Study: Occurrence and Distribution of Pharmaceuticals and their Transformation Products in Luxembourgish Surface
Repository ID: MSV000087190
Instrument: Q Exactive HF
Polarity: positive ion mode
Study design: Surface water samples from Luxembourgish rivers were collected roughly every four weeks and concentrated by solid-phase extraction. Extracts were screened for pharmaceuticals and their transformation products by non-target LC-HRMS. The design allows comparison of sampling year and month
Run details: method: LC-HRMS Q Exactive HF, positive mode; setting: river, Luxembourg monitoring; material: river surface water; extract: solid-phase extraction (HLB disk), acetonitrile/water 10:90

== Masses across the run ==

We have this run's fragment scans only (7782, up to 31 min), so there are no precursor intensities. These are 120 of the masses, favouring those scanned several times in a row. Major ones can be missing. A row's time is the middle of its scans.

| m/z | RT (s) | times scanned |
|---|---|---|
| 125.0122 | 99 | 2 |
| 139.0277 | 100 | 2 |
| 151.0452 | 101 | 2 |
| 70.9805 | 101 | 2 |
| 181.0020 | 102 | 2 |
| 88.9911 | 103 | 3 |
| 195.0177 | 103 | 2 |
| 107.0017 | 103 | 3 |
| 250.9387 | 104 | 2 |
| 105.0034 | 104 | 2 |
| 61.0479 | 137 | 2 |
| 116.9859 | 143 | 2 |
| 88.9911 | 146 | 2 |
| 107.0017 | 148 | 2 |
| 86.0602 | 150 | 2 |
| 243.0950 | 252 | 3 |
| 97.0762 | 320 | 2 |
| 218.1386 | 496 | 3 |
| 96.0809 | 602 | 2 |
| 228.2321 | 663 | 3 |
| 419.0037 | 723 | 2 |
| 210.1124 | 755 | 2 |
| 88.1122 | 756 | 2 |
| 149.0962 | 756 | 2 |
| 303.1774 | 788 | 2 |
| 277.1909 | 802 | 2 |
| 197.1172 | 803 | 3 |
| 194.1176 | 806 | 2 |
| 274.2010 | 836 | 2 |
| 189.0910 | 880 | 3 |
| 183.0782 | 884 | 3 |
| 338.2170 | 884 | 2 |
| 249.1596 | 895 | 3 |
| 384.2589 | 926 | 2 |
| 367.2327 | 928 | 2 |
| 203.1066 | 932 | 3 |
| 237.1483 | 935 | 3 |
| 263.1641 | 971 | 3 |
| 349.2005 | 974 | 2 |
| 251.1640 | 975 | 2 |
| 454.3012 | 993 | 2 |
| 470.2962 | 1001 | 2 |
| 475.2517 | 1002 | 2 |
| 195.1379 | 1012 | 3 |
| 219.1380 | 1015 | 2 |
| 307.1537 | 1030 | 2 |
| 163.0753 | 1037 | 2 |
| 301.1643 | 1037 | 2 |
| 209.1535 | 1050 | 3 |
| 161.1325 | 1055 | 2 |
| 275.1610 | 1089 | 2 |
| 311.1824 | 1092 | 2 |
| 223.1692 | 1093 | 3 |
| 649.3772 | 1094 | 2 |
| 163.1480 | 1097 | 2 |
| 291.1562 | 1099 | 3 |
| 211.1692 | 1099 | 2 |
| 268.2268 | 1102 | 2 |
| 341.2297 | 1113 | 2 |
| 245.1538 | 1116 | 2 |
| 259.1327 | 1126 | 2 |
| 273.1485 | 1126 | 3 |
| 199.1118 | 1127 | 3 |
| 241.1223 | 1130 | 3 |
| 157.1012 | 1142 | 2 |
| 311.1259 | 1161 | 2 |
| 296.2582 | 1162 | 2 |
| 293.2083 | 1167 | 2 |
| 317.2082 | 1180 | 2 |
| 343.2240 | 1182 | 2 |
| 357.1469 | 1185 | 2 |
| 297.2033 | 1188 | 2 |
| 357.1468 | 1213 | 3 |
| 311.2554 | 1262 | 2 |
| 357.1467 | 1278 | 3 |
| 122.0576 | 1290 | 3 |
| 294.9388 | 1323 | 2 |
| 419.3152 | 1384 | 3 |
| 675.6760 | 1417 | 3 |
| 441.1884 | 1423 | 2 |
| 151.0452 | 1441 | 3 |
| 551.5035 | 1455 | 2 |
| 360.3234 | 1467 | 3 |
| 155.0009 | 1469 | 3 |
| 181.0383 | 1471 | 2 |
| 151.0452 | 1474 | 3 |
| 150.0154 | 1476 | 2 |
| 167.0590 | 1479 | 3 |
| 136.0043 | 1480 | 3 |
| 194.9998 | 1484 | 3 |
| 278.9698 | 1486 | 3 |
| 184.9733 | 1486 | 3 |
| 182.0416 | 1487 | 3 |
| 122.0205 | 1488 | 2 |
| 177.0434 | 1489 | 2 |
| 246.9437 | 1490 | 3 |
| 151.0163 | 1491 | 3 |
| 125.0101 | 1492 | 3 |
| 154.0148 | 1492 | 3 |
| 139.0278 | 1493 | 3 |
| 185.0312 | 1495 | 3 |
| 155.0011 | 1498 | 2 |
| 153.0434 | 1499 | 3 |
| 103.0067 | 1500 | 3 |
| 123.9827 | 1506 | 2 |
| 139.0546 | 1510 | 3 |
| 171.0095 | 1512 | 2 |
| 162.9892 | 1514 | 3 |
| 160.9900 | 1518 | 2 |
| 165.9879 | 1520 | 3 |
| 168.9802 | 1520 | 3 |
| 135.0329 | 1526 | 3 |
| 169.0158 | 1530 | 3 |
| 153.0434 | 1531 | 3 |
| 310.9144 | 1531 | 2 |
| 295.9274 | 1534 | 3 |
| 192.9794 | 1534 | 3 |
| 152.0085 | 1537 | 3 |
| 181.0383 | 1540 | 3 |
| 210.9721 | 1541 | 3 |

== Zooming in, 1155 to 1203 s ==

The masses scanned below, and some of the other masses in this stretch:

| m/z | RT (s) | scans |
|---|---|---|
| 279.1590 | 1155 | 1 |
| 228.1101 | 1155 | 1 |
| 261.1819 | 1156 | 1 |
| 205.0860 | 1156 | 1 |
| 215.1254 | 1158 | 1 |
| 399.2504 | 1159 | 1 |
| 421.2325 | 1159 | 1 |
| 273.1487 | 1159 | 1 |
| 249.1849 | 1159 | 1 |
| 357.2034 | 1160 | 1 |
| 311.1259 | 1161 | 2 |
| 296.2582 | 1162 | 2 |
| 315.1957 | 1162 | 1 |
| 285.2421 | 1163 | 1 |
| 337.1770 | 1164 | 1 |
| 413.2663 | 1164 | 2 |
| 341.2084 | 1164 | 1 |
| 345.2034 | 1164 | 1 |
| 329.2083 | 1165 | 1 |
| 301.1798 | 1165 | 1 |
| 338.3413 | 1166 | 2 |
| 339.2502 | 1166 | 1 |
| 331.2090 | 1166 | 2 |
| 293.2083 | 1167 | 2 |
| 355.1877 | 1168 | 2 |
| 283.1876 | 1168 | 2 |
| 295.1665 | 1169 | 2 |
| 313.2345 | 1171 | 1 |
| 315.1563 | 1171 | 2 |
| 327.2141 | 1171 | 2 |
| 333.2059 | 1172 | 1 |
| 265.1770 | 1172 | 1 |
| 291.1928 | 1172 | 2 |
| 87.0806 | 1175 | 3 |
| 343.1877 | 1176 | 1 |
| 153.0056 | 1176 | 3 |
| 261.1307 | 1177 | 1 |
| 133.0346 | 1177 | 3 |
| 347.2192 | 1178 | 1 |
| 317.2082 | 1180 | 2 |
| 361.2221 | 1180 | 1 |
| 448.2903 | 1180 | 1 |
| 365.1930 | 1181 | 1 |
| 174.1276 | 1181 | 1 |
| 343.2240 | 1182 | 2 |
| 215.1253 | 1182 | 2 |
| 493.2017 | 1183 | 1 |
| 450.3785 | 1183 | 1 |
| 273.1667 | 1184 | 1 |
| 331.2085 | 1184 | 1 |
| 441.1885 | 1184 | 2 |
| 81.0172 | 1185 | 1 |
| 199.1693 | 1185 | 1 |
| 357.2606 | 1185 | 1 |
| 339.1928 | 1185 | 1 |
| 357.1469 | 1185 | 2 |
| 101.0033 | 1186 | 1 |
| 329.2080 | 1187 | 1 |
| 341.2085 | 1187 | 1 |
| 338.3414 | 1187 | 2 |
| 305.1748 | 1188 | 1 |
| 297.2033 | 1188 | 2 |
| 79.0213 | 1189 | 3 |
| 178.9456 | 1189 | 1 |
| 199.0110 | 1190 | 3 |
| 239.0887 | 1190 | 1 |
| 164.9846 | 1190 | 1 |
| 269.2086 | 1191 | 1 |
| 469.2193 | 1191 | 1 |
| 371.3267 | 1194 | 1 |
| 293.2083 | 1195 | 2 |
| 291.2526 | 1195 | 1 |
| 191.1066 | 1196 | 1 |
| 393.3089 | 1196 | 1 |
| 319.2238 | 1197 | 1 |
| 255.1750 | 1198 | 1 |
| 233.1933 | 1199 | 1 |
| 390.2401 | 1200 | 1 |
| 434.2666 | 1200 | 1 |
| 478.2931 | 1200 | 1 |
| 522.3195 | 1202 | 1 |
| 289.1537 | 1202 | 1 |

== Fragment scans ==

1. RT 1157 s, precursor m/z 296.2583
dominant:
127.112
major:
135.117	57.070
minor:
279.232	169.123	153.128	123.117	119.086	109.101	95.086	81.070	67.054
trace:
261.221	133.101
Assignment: Ion formula C18H34NO2+; adduct and structure open.
Annotated peaks: 57.070: C4H9+; 67.054: C5H7+; 81.070: C6H9+; 95.086: C7H11+; 109.101: C8H13+; 119.086: C9H11+; 123.117: C9H15+; 127.112: C8H15O+; 133.101: C10H13+; 135.117: C10H15+; 153.128: C10H17O+; 169.123: C10H17O2+; 261.221: C18H29O+; 279.232: C18H31O2+

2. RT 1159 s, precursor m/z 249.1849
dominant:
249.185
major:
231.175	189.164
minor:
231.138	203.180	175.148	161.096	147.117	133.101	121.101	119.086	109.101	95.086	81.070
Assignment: Ion formula C16H25O2+; adduct and structure open.
Annotated peaks: 81.070: C6H9+; 95.086: C7H11+; 109.101: C8H13+; 119.086: C9H11+; 121.101: C9H13+; 133.101: C10H13+; 147.117: C11H15+; 161.096: C11H13O+; 175.148: C13H19+; 189.164: C14H21+; 203.180: C15H23+; 231.175: C16H23O+; 249.185: C16H25O2+ precursor

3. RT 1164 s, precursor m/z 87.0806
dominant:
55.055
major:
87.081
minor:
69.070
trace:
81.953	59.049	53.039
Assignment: C5H11O+; most likely C5H10O as [M+H]+. No structure assigned. Class: Organooxygen compounds.
Structure candidates for C5H10O [M+H]+, most likely first: Pentanal, CCCCC=O: 6%; 2-Pentanone, CCCC(C)=O: 5%; Isovaleraldehyde, CC(C)CC=O: 5%; none of these: 84%
Annotated peaks: 55.055: C4H7+; 59.049: C3H7O+; 69.070: C5H9+; 87.081: C5H11O+ precursor

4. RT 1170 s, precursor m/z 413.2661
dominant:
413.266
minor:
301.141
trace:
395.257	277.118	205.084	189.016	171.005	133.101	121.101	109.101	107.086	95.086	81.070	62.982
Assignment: Best ion formula, uncertain: C24H38NaO4+.
Annotated peaks: 81.070: C6H9+; 95.086: C7H11+; 107.086: C8H11+; 109.101: C8H13+; 121.101: C9H13+; 133.101: C10H13+; 189.016: C8H6NaO4+; 205.084: C10H14NaO3+; 301.141: C16H22NaO4+; 395.257: C24H36NaO3+; 413.266: C24H38NaO4+ precursor

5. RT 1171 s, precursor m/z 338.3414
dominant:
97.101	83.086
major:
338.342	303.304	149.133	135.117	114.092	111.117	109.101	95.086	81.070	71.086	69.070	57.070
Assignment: C22H43NO, seen as [M+H]+: FA 22:1 amide. Double-bond position and branching are not determined.
Annotated peaks: 57.070: C4H9+; 69.070: C5H9+; 71.086: C5H11+; 81.070: C6H9+; 83.086: C6H11+; 95.086: C7H11+; 97.101: C7H13+; 109.101: C8H13+; 111.117: C8H15+; 114.092: C6H12NO+; 135.117: C10H15+; 149.133: C11H17+; 303.304: C22H39+; 338.342: C22H44NO+ precursor

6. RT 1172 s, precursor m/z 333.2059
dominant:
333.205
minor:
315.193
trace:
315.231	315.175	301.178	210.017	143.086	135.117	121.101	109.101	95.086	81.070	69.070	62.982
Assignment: Ion formula C20H29O4+; adduct and structure open.
Annotated peaks: 69.070: C5H9+; 81.070: C6H9+; 95.086: C7H11+; 109.101: C8H13+; 121.101: C9H13+; 135.117: C10H15+; 143.086: C11H11+; 333.205: C20H29O4+ precursor

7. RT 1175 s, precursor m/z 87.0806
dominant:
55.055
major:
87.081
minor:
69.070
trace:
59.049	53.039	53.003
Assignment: C5H11O+; most likely C5H10O as [M+H]+. No structure assigned.
Structure candidates for C5H10O [M+H]+, most likely first: Pentanal, CCCCC=O: 6%; 2-Pentanone, CCCC(C)=O: 5%; Isovaleraldehyde, CC(C)CC=O: 5%; none of these: 84%
Annotated peaks: 55.055: C4H7+; 59.049: C3H7O+; 69.070: C5H9+; 87.081: C5H11O+ precursor

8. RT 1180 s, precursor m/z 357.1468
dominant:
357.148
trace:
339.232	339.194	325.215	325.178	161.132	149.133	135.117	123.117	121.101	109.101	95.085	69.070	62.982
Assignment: Fragments with one fitting formula: 161.132 C12H17+, 149.133 C11H17+, 135.117 C10H15+, 123.117 C9H15+, 121.101 C9H13+, 109.101 C8H13+, 95.085 C7H11+, 69.070 C5H9+.

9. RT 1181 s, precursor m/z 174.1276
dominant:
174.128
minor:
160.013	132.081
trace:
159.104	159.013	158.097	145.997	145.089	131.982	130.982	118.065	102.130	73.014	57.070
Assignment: Tentatively 2,2,4-Trimethyl-1,2-dihydroquinoline, CC1=CC(C)(C)Nc2ccccc21 (C12H15N, [M+H]+).

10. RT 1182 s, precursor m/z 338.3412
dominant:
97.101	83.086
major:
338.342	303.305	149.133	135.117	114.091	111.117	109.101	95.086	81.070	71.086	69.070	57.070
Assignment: C22H44NO+; most likely C22H43NO as [M+H]+. No structure assigned. Class: Fatty Acyls.
Annotated peaks: 57.070: C4H9+; 69.070: C5H9+; 71.086: C5H11+; 81.070: C6H9+; 83.086: C6H11+; 95.086: C7H11+; 97.101: C7H13+; 109.101: C8H13+; 111.117: C8H15+; 114.091: C6H12NO+; 135.117: C10H15+; 149.133: C11H17+; 303.305: C22H39+; 338.342: C22H44NO+ precursor

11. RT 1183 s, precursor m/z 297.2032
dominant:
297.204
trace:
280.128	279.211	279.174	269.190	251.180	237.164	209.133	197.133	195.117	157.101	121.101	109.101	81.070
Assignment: Fragments with one fitting formula: 81.070 C6H9+.

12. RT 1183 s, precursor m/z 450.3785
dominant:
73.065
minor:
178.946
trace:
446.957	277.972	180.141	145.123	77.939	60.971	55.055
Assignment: Best ion formula, uncertain: C24H52NO6+.
Structure candidates, most likely first: 1,6,11,16,21,26-hexaoxacyclotriacontane, C1CCOCCCCOCCCCOCCCCOCCCCOCCCCOC1 as [M+NH4]+: 13%; 4-[4-[bis[4-(4-hydroxybutoxy)butyl]amino]butoxy]butan-1-ol, OCCCCOCCCCN(CCCCOCCCCO)CCCCOCCCCO as [M+H]+: 10%; none of these: 77%
Annotated peaks: 55.055: C4H7+; 73.065: C4H9O+; 145.123: C8H17O2+

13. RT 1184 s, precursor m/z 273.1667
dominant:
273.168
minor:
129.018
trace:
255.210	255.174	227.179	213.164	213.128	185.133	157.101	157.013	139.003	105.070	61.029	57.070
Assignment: Fragments with one fitting formula: 157.101 C12H13+, 105.070 C8H9+, 61.029 C2H5O2+, 57.070 C4H9+.

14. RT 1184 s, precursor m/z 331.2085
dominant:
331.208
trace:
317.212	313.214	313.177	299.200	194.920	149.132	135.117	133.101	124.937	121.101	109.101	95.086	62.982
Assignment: Fragments with one fitting formula: 149.132 C11H17+, 135.117 C10H15+, 133.101 C10H13+, 121.101 C9H13+, 109.101 C8H13+, 95.086 C7H11+.

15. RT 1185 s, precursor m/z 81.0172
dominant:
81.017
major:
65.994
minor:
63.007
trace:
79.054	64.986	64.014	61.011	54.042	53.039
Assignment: Precursor loses H2O to 63.007.

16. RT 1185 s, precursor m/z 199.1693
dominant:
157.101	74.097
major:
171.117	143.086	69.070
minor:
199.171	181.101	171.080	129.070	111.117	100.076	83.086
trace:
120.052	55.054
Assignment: Best ion formula, uncertain: C12H23O2+.

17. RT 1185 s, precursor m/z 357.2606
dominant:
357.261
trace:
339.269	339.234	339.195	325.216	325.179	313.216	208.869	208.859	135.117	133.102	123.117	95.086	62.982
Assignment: Ion formula C18H38NaO5+; adduct and structure open. Another ion of the same compound would help confirm this.

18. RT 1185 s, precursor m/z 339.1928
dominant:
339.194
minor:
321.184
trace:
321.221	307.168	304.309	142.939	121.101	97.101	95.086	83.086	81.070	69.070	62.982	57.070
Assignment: C20H28NaO3+; most likely C20H28O3 as [M+Na]+. No structure assigned.
Structure candidates for C20H28O3 [M+Na]+, most likely first: CC(C)(O)c1ccc2c(c1)CCC1C(C)(C(=O)O)CCCC21C: 17%; Pisiferic acid, CC(C)c1cc2c(cc1O)C1(C(=O)O)CCCC(C)(C)C1CC2: 12%; none of these: 71%
Annotated peaks: 57.070: C4H9+; 69.070: C5H9+; 81.070: C6H9+; 83.086: C6H11+; 95.086: C7H11+; 97.101: C7H13+; 121.101: C9H13+; 307.168: C19H24NaO2+; 321.184: C20H26NaO2+; 339.194: C20H28NaO3+ precursor

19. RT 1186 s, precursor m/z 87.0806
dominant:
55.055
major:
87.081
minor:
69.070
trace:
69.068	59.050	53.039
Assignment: C5H11O+; most likely C5H10O as [M+H]+. No structure assigned.
Structure candidates for C5H10O [M+H]+, most likely first: Pentanal, CCCCC=O: 6%; 2-Pentanone, CCCC(C)=O: 5%; Isovaleraldehyde, CC(C)CC=O: 5%; none of these: 84%
Annotated peaks: 55.055: C4H7+; 69.070: C5H9+; 87.081: C5H11O+ precursor

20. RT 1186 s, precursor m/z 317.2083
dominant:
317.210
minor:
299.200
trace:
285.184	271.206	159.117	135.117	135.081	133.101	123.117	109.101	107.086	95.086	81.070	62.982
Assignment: Best ion formula, uncertain: C18H30NaO3+.
Annotated peaks: 81.070: C6H9+; 95.086: C7H11+; 107.086: C8H11+; 109.101: C8H13+; 123.117: C9H15+; 133.101: C10H13+; 135.081: C9H11O+; 135.117: C10H15+; 159.117: C12H15+; 317.210: C18H30NaO3+ precursor

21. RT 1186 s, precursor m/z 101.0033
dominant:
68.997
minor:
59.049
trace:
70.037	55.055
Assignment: Ion formula C2H6NaOS+; adduct and structure open. Another ion of the same compound would help confirm this.

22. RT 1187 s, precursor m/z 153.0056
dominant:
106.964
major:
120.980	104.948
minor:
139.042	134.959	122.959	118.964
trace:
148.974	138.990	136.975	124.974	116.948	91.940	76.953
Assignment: Likely inorganic or metal-containing ion.

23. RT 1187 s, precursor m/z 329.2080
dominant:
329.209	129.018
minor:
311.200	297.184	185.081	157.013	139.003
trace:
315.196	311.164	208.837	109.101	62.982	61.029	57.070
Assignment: Best ion formula, uncertain: C19H30NaO3+. Possibly formed in the source.

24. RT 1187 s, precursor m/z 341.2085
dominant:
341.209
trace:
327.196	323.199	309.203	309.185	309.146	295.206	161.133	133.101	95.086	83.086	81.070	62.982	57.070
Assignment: C20H30NaO3+; most likely C20H30O3 as [M+Na]+. No structure assigned.

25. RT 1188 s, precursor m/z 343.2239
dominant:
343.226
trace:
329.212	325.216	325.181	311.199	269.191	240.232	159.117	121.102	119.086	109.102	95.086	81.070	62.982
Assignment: Best ion formula, uncertain: C20H32NaO3+.
Annotated peaks: 81.070: C6H9+; 95.086: C7H11+; 109.102: C8H13+; 119.086: C9H11+; 121.102: C9H13+; 159.117: C12H15+; 269.191: C19H25O+; 311.199: C19H28NaO2+; 325.216: C20H30NaO2+; 343.226: C20H32NaO3+ precursor

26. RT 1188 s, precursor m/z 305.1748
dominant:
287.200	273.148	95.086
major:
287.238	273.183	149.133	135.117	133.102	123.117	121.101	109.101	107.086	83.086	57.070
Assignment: Ion formula C18H25O4+; adduct and structure open.
Annotated peaks: 57.070: C4H9+; 83.086: C6H11+; 95.086: C7H11+; 107.086: C8H11+; 109.101: C8H13+; 121.101: C9H13+; 123.117: C9H15+; 133.102: C10H13+; 135.117: C10H15+; 149.133: C11H17+; 273.148: C17H21O3+

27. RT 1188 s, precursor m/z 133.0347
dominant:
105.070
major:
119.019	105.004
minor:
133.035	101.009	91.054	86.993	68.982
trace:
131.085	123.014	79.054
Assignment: Likely magnesium adduct ion: MgC3H9O4+.

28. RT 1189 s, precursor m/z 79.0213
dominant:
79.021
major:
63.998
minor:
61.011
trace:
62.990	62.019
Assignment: [M+H]+ of C2H6OS: Dimethyl sulfoxide, C[S+](C)[O-].
Structure candidates for C2H6OS [M+H]+, most likely first: Dimethyl sulfoxide, C[S+](C)[O-]: 90%; none of these: 10%
Annotated peaks: 61.011: C2H5S+; 79.021: C2H7OS+ precursor

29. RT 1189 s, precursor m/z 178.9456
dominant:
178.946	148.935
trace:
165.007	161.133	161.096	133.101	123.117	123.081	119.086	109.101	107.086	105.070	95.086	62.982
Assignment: Precursor loses CH2O to 148.935.

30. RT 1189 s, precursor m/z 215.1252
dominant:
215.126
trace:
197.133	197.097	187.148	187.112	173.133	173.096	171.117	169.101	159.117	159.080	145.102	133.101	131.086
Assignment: No annotation.

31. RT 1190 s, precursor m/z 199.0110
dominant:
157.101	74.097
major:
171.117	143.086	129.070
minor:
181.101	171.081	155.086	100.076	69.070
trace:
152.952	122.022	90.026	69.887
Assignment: Likely nickel adduct ion: NiC4H13O5+. A better scan would help confirm this.

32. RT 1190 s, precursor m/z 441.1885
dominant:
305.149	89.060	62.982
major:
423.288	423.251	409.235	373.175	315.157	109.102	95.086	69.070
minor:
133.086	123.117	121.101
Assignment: Best ion formula, uncertain: C23H30NaO7+. A better scan would help confirm this.

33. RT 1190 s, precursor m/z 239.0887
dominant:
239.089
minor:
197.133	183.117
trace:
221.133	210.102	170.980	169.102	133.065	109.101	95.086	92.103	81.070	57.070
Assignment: Fragments with one fitting formula: 109.101 C8H13+, 95.086 C7H11+, 81.070 C6H9+, 57.070 C4H9+.

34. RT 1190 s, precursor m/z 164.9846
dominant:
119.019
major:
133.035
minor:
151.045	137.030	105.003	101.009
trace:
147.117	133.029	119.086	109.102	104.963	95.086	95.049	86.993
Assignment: Unknown.

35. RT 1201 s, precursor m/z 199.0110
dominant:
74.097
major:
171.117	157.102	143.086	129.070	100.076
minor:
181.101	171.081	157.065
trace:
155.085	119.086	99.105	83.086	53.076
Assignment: Likely nickel adduct ion: NiC4H13O5+. A better scan would help confirm this.

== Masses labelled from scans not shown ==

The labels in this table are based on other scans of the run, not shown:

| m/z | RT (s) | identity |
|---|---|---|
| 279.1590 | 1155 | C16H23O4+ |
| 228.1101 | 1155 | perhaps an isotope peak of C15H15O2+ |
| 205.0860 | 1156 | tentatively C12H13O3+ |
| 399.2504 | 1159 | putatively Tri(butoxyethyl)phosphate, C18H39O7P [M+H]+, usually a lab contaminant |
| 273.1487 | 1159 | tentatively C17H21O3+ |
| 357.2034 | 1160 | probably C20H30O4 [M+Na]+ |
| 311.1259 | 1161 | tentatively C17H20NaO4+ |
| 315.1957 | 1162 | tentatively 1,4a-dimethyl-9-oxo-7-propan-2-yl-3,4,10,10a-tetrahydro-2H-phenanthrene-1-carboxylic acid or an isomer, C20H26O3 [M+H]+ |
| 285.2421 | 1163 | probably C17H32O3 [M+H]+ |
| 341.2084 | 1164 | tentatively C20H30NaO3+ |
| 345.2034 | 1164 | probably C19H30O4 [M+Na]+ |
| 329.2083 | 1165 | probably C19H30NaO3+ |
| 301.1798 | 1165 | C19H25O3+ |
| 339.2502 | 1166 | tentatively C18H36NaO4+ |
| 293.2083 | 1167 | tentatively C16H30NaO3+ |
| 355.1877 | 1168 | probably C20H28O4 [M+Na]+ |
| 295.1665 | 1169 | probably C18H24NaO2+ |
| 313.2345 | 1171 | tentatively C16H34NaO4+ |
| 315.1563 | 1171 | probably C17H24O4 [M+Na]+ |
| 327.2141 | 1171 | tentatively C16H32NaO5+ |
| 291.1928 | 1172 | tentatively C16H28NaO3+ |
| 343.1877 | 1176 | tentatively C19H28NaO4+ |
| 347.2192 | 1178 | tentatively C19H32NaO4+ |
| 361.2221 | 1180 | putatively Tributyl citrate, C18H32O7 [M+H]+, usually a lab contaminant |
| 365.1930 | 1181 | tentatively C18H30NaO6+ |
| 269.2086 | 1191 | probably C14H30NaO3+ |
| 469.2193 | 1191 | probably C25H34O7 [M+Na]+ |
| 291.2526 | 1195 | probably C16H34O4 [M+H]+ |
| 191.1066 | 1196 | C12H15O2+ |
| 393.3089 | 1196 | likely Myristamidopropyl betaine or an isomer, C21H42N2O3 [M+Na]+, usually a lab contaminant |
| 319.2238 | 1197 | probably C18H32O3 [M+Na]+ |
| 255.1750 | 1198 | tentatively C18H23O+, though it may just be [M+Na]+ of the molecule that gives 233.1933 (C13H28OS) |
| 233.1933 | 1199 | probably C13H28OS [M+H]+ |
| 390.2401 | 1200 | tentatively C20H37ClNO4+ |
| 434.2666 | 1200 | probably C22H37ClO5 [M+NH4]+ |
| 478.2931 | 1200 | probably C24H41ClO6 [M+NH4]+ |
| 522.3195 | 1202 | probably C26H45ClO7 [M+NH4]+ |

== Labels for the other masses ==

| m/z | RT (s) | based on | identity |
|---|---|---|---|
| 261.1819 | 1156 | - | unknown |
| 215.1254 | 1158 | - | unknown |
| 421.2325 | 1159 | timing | probably [M+Na]+ of the molecule that gives 399.2504 (putatively Tri(butoxyethyl)phosphate), usually a lab contaminant |
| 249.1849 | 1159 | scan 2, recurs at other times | C16H25O2+ (perhaps background, or a peak's tail) |
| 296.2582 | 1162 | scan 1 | C18H34NO2+ |
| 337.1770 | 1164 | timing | probably [M+Na]+ of the molecule that gives 315.1957 (C20H26O3) |
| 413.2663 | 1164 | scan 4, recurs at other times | tentatively C24H38NaO4+ (perhaps background, or a peak's tail) |
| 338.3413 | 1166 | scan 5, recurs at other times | putatively FA 22:1 amide, C22H43NO [M+H]+, usually a lab contaminant (perhaps background, or a peak's tail) |
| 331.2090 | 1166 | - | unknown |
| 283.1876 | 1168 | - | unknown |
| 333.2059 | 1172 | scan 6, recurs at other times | C20H29O4+ (perhaps background, or a peak's tail) |
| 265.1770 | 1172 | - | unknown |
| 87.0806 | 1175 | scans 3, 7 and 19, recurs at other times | probably C5H10O [M+H]+ (perhaps background, or a peak's tail) |
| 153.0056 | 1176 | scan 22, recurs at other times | probably an inorganic or metal-containing ion (perhaps background, or a peak's tail) |
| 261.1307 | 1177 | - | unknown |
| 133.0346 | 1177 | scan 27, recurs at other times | probably a magnesium adduct ion (perhaps background, or a peak's tail) |
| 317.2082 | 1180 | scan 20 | tentatively C18H30NaO3+ |
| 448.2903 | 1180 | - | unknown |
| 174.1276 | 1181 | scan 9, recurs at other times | tentatively 2,2,4-Trimethyl-1,2-dihydroquinoline, C12H15N [M+H]+, usually a lab contaminant (perhaps background, or a peak's tail) |
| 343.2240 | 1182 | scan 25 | tentatively C20H32NaO3+ |
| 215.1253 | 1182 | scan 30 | unknown |
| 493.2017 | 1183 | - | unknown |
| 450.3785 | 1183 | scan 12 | tentatively C24H52NO6+ |
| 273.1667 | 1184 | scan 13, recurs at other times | unknown (perhaps background, or a peak's tail) |
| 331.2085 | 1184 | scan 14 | unknown |
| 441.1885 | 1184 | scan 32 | tentatively C23H30NaO7+ |
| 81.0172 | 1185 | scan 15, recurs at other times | unknown (perhaps background, or a peak's tail) |
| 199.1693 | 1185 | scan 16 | tentatively C12H23O2+ |
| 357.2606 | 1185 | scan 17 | probably C18H38NaO5+ |
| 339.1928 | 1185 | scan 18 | probably C20H28O3 [M+Na]+ |
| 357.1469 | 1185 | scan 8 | unknown |
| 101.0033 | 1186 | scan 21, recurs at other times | probably C2H6NaOS+ (perhaps background, or a peak's tail) |
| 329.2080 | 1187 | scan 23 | tentatively C19H30NaO3+ |
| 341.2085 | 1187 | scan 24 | probably C20H30O3 [M+Na]+ |
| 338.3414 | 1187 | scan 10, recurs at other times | probably C22H43NO [M+H]+ (perhaps background, or a peak's tail) |
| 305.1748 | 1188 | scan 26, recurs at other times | C18H25O4+ (perhaps background, or a peak's tail) |
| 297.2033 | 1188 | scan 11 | unknown |
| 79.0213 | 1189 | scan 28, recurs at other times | Dimethyl sulfoxide, C2H6OS [M+H]+, usually a lab contaminant (perhaps background, or a peak's tail) |
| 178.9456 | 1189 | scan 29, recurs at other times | unknown (perhaps background, or a peak's tail) |
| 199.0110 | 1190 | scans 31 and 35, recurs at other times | probably a nickel adduct ion (perhaps background, or a peak's tail) |
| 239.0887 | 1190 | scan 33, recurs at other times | unknown (perhaps background, or a peak's tail) |
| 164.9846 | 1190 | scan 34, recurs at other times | unknown (perhaps background, or a peak's tail) |
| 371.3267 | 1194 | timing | probably [M+H]+ of the molecule that gives 393.3089 (likely Myristamidopropyl betaine or an isomer), usually a lab contaminant |
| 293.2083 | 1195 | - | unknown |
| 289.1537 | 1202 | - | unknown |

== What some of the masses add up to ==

- At 1159 s, 2 masses probably come from one molecule, putatively Tri(butoxyethyl)phosphate (C18H39O7P), usually a lab contaminant: 399.2504 [M+H]+ and 421.2325 [M+Na]+.
- At 1162 s, 2 masses probably come from one molecule, tentatively 1,4a-dimethyl-9-oxo-7-propan-2-yl-3,4,10,10a-tetrahydro-2H-phenanthrene-1-carboxylic acid or an isomer (C20H26O3): 315.1957 [M+H]+ and 337.1770 [M+Na]+.
- At 1196 s, 2 masses probably come from one molecule, likely Myristamidopropyl betaine or an isomer (C21H42N2O3), usually a lab contaminant: 393.3089 [M+Na]+ and 371.3267 [M+H]+.